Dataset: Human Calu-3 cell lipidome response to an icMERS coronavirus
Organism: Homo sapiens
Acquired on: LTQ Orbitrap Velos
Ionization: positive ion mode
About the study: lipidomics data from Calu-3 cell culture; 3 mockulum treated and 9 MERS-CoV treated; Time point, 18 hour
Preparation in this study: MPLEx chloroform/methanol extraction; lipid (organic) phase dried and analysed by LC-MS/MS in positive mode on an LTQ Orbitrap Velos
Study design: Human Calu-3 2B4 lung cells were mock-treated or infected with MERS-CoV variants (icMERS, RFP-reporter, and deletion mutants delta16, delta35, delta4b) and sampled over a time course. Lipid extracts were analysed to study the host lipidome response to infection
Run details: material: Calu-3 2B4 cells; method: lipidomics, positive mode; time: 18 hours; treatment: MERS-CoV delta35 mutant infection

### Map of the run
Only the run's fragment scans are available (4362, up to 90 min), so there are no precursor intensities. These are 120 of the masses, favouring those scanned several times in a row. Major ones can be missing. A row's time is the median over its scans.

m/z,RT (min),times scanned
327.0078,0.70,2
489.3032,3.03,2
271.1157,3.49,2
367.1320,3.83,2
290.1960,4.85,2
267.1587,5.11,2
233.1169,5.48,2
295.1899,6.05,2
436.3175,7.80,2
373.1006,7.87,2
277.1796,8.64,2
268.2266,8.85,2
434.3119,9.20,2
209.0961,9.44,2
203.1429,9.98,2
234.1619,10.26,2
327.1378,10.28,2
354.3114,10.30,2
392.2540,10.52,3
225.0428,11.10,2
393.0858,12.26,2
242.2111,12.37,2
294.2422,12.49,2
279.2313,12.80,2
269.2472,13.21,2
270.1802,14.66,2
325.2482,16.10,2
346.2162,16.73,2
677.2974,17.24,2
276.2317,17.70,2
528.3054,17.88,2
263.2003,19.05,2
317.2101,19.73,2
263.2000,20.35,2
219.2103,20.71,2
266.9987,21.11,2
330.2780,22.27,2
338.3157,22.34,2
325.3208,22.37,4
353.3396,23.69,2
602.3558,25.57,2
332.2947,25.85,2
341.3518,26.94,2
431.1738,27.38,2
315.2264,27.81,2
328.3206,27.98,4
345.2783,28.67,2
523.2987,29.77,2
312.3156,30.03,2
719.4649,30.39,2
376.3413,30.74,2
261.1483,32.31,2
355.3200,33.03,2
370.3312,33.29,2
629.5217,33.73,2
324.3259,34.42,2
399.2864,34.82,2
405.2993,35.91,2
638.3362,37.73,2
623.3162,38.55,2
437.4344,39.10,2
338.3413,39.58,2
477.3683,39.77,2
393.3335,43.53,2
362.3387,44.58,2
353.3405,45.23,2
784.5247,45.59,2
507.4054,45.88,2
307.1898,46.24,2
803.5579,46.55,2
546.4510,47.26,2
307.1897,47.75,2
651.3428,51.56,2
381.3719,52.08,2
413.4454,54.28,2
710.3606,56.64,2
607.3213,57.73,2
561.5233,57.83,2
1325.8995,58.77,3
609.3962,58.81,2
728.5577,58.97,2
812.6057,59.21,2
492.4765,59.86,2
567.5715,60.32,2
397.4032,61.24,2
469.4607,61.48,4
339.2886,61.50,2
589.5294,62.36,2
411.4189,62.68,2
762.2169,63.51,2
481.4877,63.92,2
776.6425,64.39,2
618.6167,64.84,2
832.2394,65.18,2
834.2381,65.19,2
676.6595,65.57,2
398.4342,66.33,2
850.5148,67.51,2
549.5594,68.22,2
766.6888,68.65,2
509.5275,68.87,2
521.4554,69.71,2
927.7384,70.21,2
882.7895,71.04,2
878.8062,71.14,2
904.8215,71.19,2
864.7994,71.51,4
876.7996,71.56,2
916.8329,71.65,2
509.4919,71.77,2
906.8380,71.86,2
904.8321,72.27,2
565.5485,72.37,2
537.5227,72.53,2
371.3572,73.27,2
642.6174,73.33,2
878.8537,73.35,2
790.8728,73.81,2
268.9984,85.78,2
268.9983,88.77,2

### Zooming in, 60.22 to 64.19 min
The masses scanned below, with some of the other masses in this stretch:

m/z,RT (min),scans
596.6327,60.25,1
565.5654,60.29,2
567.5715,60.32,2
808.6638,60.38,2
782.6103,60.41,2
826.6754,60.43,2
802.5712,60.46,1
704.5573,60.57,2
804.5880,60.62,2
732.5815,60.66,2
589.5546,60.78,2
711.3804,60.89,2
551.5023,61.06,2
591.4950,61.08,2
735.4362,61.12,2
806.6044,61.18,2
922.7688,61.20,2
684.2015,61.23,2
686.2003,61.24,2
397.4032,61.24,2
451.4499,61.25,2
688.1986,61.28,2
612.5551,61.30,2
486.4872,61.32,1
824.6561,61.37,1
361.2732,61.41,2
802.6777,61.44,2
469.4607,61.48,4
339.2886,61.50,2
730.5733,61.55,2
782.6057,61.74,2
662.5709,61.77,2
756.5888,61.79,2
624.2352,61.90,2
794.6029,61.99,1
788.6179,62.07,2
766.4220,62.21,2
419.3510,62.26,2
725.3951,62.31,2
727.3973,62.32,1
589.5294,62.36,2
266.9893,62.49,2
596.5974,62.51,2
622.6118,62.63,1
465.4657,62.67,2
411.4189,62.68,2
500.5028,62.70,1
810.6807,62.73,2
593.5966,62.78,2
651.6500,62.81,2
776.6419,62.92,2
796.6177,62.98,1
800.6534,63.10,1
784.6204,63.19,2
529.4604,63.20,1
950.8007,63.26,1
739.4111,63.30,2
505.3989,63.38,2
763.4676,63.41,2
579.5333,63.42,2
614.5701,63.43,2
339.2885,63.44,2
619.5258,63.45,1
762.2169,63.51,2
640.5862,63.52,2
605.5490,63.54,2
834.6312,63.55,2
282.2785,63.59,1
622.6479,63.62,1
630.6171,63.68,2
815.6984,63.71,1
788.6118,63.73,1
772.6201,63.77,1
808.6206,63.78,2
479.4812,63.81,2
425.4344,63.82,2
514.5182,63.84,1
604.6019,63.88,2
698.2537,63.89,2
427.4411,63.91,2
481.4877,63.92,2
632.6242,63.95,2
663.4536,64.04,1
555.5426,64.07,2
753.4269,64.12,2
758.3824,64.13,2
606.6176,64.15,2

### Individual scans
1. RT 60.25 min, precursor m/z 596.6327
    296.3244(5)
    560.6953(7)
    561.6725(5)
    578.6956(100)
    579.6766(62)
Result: Ion formula probably C39H82NO2+.

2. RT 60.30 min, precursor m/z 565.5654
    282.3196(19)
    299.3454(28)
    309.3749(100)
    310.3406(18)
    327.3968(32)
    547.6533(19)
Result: Ion formula C36H73N2O2+; adduct and structure open. This scan alone may not settle the call. Much of the strong signal is not assigned to this ion.

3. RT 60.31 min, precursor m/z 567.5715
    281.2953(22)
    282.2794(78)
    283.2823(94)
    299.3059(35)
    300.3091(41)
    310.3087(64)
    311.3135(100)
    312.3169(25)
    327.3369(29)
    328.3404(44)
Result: Ion formula C36H73N2O2+; adduct and structure open. What was isolated is the M+2 isotope of that ion.

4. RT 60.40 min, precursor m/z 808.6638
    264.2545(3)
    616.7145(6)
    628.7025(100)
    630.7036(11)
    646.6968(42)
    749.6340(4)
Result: Ion formula C48H90NO8+; adduct and structure open. This scan alone may not settle the call. Much of the strong signal is not assigned to this ion.

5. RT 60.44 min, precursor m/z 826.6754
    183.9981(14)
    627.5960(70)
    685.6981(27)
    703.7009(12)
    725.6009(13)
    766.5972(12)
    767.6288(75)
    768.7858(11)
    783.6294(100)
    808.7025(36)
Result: Ion formula probably C48H92NO9+. This scan alone may not settle the call.

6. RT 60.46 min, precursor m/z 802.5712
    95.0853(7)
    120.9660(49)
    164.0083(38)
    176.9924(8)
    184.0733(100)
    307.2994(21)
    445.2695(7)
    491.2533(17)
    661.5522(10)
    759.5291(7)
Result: Ion formula probably C45H82NNaO7P+. Class: Glycerophospholipids.
Assigned peaks: 95.0853 C7H11+ | 164.0083 C2H8NNaO4P+ | 176.9924 C3H7NaO5P+ | 307.2994 C21H39O+ | 491.2533 C25H41NaO6P+ | 661.5522 C43H74NaO3+ | 759.5291 C43H77NaO7P+ (C2H5N lost)

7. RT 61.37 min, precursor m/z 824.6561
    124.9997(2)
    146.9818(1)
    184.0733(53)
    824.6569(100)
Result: Lipid PC O-40:4 (C48H90NO7P, [M+H]+); chains and positions are not fixed.
Assigned peaks: 184.0733 C5H15NO4P+ | 824.6569 C48H91NO7P+ (precursor)

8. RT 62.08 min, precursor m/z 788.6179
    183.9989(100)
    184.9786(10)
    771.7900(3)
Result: Ion formula probably C44H87NO8P+. This scan alone may not settle the call.

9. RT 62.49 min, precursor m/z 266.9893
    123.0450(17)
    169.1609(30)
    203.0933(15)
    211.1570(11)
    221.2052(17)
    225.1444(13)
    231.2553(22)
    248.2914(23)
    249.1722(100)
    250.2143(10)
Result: Reads as inorganic or metal-containing ion. This scan alone may not settle the call.

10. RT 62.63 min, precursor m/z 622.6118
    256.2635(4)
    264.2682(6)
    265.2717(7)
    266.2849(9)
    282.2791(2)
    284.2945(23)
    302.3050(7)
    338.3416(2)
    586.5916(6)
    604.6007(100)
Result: C40H80NO3+; most likely C40H79NO3 as [M+H]+. No structure assigned. Class: Sphingolipids.
Assigned peaks: 264.2682 C18H34N+ | 266.2849 C18H36N+ | 284.2945 C18H38NO+ | 302.3050 C18H40NO2+ | 586.5916 C40H76NO+ (2 H2O lost) | 604.6007 C40H78NO2+ (H2O lost)

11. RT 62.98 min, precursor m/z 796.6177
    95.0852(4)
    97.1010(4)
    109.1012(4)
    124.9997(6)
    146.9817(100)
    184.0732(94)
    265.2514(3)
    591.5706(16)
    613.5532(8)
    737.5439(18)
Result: Ion formula probably C44H88NNaO7P+. Class: Glycerophospholipids.
Assigned peaks: 146.9817 C2H5NaO4P+ | 737.5439 C41H79NaO7P+ (C3H9N lost)

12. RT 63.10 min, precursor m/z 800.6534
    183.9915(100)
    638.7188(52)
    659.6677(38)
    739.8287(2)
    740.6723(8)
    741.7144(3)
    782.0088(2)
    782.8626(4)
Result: Ion formula probably C46H91NO7P+. This scan alone may not settle the call.
Assigned peaks: 183.9915 C7H5O4P+• | 659.6677 C45H87O2+

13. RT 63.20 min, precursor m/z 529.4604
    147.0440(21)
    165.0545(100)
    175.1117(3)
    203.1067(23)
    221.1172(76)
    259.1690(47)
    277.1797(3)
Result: Tentatively CCCCCCCCCCCCCCCCCCOC(=O)C=Cc1cc(C(C)(C)C)c(O)c(C(C)(C)C)c1 or a related isomer (C35H60O3, [M+H]+). Class: Fatty Acyls.
Assigned peaks: 147.0440 C9H7O2+ | 165.0545 C9H9O3+ | 203.1067 C13H15O2+ | 221.1172 C13H17O3+ | 259.1690 C17H23O2+

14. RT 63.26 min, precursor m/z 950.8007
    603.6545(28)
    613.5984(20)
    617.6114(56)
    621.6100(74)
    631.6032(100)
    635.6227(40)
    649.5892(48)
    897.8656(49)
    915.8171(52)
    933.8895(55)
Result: Ion formula C57H108NO9+; adduct and structure open. This scan alone may not settle the call.

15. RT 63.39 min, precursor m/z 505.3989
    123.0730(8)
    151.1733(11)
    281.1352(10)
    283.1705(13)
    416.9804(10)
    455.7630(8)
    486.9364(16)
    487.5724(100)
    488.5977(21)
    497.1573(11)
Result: Ion formula probably C30H53N2O4+. This scan alone may not settle the call.

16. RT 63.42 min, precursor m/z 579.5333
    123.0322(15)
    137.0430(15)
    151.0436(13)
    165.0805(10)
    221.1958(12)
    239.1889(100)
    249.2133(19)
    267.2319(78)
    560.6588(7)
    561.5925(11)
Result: Ion formula C37H71O4+; adduct and structure open. This scan alone may not settle the call.

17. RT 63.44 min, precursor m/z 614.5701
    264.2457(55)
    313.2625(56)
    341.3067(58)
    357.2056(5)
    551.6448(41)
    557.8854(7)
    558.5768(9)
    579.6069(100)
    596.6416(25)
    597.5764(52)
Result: Ion formula probably C37H76NO5+.

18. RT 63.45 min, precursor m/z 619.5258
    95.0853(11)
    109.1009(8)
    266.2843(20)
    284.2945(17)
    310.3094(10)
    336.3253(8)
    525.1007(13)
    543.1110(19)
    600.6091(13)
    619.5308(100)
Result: Small ions: 109.1009 C8H13+, 95.0853 C7H11+. No confident formula. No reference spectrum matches.

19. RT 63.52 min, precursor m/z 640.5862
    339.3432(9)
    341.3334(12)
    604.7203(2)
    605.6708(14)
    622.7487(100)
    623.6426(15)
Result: Ion formula probably C39H78NO5+. Much of the strong signal is not assigned to this ion.

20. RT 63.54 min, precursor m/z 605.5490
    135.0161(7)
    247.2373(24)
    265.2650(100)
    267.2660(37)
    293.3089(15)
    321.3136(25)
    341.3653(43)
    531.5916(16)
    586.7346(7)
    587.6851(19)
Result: Ion formula C39H73O4+; adduct and structure open. This scan alone may not settle the call.

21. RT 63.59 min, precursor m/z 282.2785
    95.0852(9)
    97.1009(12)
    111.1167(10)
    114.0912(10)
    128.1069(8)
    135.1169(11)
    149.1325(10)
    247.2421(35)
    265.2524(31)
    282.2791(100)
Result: Tentatively the lipid FA 18:1 amide (C18H35NO, [M+H]+).
Assigned peaks: 95.0852 C7H11+ | 97.1009 C7H13+ | 111.1167 C8H15+ | 114.0912 C6H12NO+ | 128.1069 C7H14NO+ | 135.1169 C10H15+ | 149.1325 C11H17+ | 247.2421 C18H31+ (H2O + NH3 lost) | 265.2524 C18H33O+ (NH3 lost) | 282.2791 C18H36NO+ (precursor)

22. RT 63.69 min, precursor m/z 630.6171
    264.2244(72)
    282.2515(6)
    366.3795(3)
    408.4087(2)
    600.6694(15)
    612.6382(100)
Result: Ion formula C42H80NO2+; adduct and structure open. This scan alone may not settle the call. Much of the strong signal is not assigned to this ion.

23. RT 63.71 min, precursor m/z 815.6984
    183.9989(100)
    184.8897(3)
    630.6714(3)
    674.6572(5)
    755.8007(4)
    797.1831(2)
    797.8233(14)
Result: Ion formula probably C47H96N2O6P+. This scan alone may not settle the call.

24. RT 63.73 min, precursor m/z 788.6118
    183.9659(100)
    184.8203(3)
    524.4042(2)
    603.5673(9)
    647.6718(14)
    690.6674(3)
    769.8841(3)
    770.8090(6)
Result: Ion formula probably C44H87NO8P+. This scan alone may not settle the call.

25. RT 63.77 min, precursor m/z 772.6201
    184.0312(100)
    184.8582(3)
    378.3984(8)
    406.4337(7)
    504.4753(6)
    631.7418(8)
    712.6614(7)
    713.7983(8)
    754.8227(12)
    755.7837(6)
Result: Ion formula probably C44H87NO7P+. Class: Glycerophospholipids.
Assigned peaks: 504.4753 C33H62NO2+

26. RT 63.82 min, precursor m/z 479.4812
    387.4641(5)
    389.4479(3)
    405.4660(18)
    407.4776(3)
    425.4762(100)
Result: Ion formula probably C32H63O2+. This scan alone may not settle the call. Much of the strong signal is not assigned to this ion.

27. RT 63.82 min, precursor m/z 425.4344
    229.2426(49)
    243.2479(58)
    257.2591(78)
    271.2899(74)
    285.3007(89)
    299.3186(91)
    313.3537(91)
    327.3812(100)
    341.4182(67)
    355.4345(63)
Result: Ion formula probably C28H57O2+. Much of the strong signal is not assigned to this ion.

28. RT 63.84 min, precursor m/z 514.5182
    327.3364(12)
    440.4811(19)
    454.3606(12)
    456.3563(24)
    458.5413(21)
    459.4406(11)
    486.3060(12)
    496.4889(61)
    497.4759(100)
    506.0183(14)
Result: Ion formula probably C32H68NO3+. This scan alone may not settle the call.

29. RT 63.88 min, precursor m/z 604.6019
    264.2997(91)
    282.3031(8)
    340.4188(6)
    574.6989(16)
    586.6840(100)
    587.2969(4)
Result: Ion formula C40H78NO2+; adduct and structure open. This scan alone may not settle the call. Much of the strong signal is not assigned to this ion.

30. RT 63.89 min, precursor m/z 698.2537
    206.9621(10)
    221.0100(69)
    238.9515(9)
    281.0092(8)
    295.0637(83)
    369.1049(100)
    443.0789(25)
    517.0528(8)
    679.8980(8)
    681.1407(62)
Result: Reads as siloxane background ion. This scan alone may not settle the call.

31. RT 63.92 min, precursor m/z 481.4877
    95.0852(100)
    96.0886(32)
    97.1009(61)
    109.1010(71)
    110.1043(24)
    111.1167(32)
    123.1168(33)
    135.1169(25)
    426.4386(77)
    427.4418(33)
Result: Small ions: 135.1169 C10H15+, 123.1168 C9H15+, 111.1167 C8H15+, 109.1010 C8H13+, 97.1009 C7H13+, 95.0852 C7H11+. No confident formula. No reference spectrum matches.

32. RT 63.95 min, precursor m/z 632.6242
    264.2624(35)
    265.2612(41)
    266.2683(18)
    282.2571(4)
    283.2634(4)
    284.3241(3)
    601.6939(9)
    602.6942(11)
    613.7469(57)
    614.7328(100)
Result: Ion formula probably C42H80NO2+. What was isolated is the M+2 isotope of that ion.

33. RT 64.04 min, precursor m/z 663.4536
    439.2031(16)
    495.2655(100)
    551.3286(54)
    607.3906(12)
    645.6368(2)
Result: [M+H]+ of C42H63O4P; probably Tris(2,4-di-tert-butylphenyl)phosphate, CC(C)(C)c1ccc(OP(=O)(Oc2ccc(C(C)(C)C)cc2C(C)(C)C)Oc2ccc(C(C)(C)C)cc2C(C)(C)C)c(C(C)(C)C)c1 or a near isomer. Class: Organic phosphoric acids and derivatives.
Assigned peaks: 439.2031 C26H32O4P+ | 495.2655 C30H40O4P+ | 551.3286 C34H48O4P+ | 607.3906 C38H56O4P+ (C4H8 lost)
Candidates for C42H63O4P [M+H]+, with the chance of each: Tris(2,4-di-tert-butylphenyl)phosphate, CC(C)(C)c1ccc(OP(=O)(Oc2ccc(C(C)(C)C)cc2C(C)(C)C)Oc2ccc(C(C)(C)C)cc2C(C)(C)C)c(C(C)(C)C)c1: 0.40 | tris(3,5-ditert-butylphenyl) phosphate, CC(C)(C)c1cc(OP(=O)(Oc2cc(C(C)(C)C)cc(C(C)(C)C)c2)Oc2cc(C(C)(C)C)cc(C(C)(C)C)c2)cc(C(C)(C)C)c1: 0.04 | not listed: 0.56

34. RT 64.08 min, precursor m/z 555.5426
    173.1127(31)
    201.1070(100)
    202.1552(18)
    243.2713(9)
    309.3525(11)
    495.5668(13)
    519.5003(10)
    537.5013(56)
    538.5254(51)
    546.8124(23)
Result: Ion formula probably C34H71N2O3+. This scan alone may not settle the call.

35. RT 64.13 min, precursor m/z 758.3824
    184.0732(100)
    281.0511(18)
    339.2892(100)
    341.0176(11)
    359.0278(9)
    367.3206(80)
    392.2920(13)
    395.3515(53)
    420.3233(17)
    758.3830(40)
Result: No confident formula. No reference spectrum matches.

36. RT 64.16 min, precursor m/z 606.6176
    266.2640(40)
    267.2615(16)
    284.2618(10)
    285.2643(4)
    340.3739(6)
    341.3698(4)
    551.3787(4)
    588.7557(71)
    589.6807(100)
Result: Ion formula probably C40H80NO2+. Much of the strong signal is not assigned to this ion.

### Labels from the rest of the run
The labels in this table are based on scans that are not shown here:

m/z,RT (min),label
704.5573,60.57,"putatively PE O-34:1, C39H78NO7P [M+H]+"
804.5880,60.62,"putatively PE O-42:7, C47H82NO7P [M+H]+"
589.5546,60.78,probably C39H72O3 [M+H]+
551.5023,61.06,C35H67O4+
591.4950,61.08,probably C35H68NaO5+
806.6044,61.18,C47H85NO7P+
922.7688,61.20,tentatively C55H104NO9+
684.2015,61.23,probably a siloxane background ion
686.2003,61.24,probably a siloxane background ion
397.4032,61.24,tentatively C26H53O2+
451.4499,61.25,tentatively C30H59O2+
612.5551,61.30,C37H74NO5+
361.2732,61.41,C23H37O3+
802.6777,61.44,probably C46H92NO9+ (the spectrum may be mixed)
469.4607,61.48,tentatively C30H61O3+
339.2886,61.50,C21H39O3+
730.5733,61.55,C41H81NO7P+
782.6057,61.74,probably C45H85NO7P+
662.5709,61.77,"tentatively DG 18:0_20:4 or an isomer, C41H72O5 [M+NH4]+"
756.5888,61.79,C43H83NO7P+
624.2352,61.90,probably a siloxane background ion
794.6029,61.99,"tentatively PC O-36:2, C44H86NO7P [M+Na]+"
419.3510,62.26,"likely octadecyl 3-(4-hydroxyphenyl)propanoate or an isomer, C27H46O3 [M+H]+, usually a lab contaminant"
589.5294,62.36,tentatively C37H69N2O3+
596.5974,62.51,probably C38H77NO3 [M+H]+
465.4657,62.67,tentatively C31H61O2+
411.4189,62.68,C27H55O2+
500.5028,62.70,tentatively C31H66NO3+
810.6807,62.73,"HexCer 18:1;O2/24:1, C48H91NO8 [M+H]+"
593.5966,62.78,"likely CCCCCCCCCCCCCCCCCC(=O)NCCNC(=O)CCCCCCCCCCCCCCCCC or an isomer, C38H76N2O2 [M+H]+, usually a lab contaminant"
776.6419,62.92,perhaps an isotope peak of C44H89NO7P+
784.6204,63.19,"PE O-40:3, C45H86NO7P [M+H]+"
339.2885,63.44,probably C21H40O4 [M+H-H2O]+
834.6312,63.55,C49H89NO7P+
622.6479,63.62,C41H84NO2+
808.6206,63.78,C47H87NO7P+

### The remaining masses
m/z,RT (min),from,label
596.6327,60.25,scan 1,tentatively C39H82NO2+
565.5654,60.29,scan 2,probably C36H73N2O2+ (the spectrum may be mixed)
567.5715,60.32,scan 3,perhaps an isotope peak of C36H73N2O2+
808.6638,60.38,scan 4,probably C48H90NO8+ (the spectrum may be mixed)
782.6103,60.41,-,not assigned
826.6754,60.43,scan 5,tentatively C48H92NO9+
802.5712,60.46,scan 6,tentatively C45H82NNaO7P+
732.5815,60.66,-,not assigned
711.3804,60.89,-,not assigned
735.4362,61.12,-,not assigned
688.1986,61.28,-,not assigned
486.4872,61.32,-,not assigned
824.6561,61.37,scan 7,"PC O-40:4, C48H90NO7P [M+H]+"
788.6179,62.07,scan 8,tentatively C44H87NO8P+
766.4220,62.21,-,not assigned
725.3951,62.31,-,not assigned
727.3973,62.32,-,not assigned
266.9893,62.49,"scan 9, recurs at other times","probably an inorganic or metal-containing ion (perhaps background, or a peak's tail)"
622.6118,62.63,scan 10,probably C40H79NO3 [M+H]+
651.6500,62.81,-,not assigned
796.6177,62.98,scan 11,tentatively C44H88NNaO7P+
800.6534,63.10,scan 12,tentatively C46H91NO7P+
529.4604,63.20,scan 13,"tentatively CCCCCCCCCCCCCCCCCCOC(=O)C=Cc1cc(C(C)(C)C)c(O)c(C(C)(C)C)c1 or an isomer, C35H60O3 [M+H]+, usually a lab contaminant"
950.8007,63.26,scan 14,probably C57H108NO9+
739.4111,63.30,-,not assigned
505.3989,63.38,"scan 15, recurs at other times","tentatively C30H53N2O4+ (perhaps background, or a peak's tail)"
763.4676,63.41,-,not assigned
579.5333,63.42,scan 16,probably C37H71O4+
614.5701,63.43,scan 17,tentatively C37H76NO5+
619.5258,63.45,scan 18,not assigned
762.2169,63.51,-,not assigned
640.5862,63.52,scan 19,tentatively C39H78NO5+ (the spectrum may be mixed)
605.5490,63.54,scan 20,probably C39H73O4+
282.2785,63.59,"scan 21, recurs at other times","tentatively FA 18:1 amide, C18H35NO [M+H]+, usually a lab contaminant (perhaps background, or a peak's tail)"
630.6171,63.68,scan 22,probably C42H80NO2+ (the spectrum may be mixed)
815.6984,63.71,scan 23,tentatively C47H96N2O6P+
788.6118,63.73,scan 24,tentatively C44H87NO8P+
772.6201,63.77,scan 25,tentatively C44H87NO7P+
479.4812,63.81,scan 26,tentatively C32H63O2+ (the spectrum may be mixed)
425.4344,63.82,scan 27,tentatively C28H57O2+ (the spectrum may be mixed)
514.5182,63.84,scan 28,tentatively C32H68NO3+
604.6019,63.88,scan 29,probably C40H78NO2+ (the spectrum may be mixed)
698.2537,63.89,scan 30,probably a siloxane background ion
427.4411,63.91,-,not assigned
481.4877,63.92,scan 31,not assigned
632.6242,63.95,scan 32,perhaps an isotope peak of C42H80NO2+
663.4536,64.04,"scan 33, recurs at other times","likely Tris(2,4-di-tert-butylphenyl)phosphate or an isomer, C42H63O4P [M+H]+, usually a lab contaminant (perhaps background, or a peak's tail)"
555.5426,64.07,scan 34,tentatively C34H71N2O3+
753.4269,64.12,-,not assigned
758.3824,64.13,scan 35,not assigned
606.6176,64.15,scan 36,tentatively C40H80NO2+ (the spectrum may be mixed)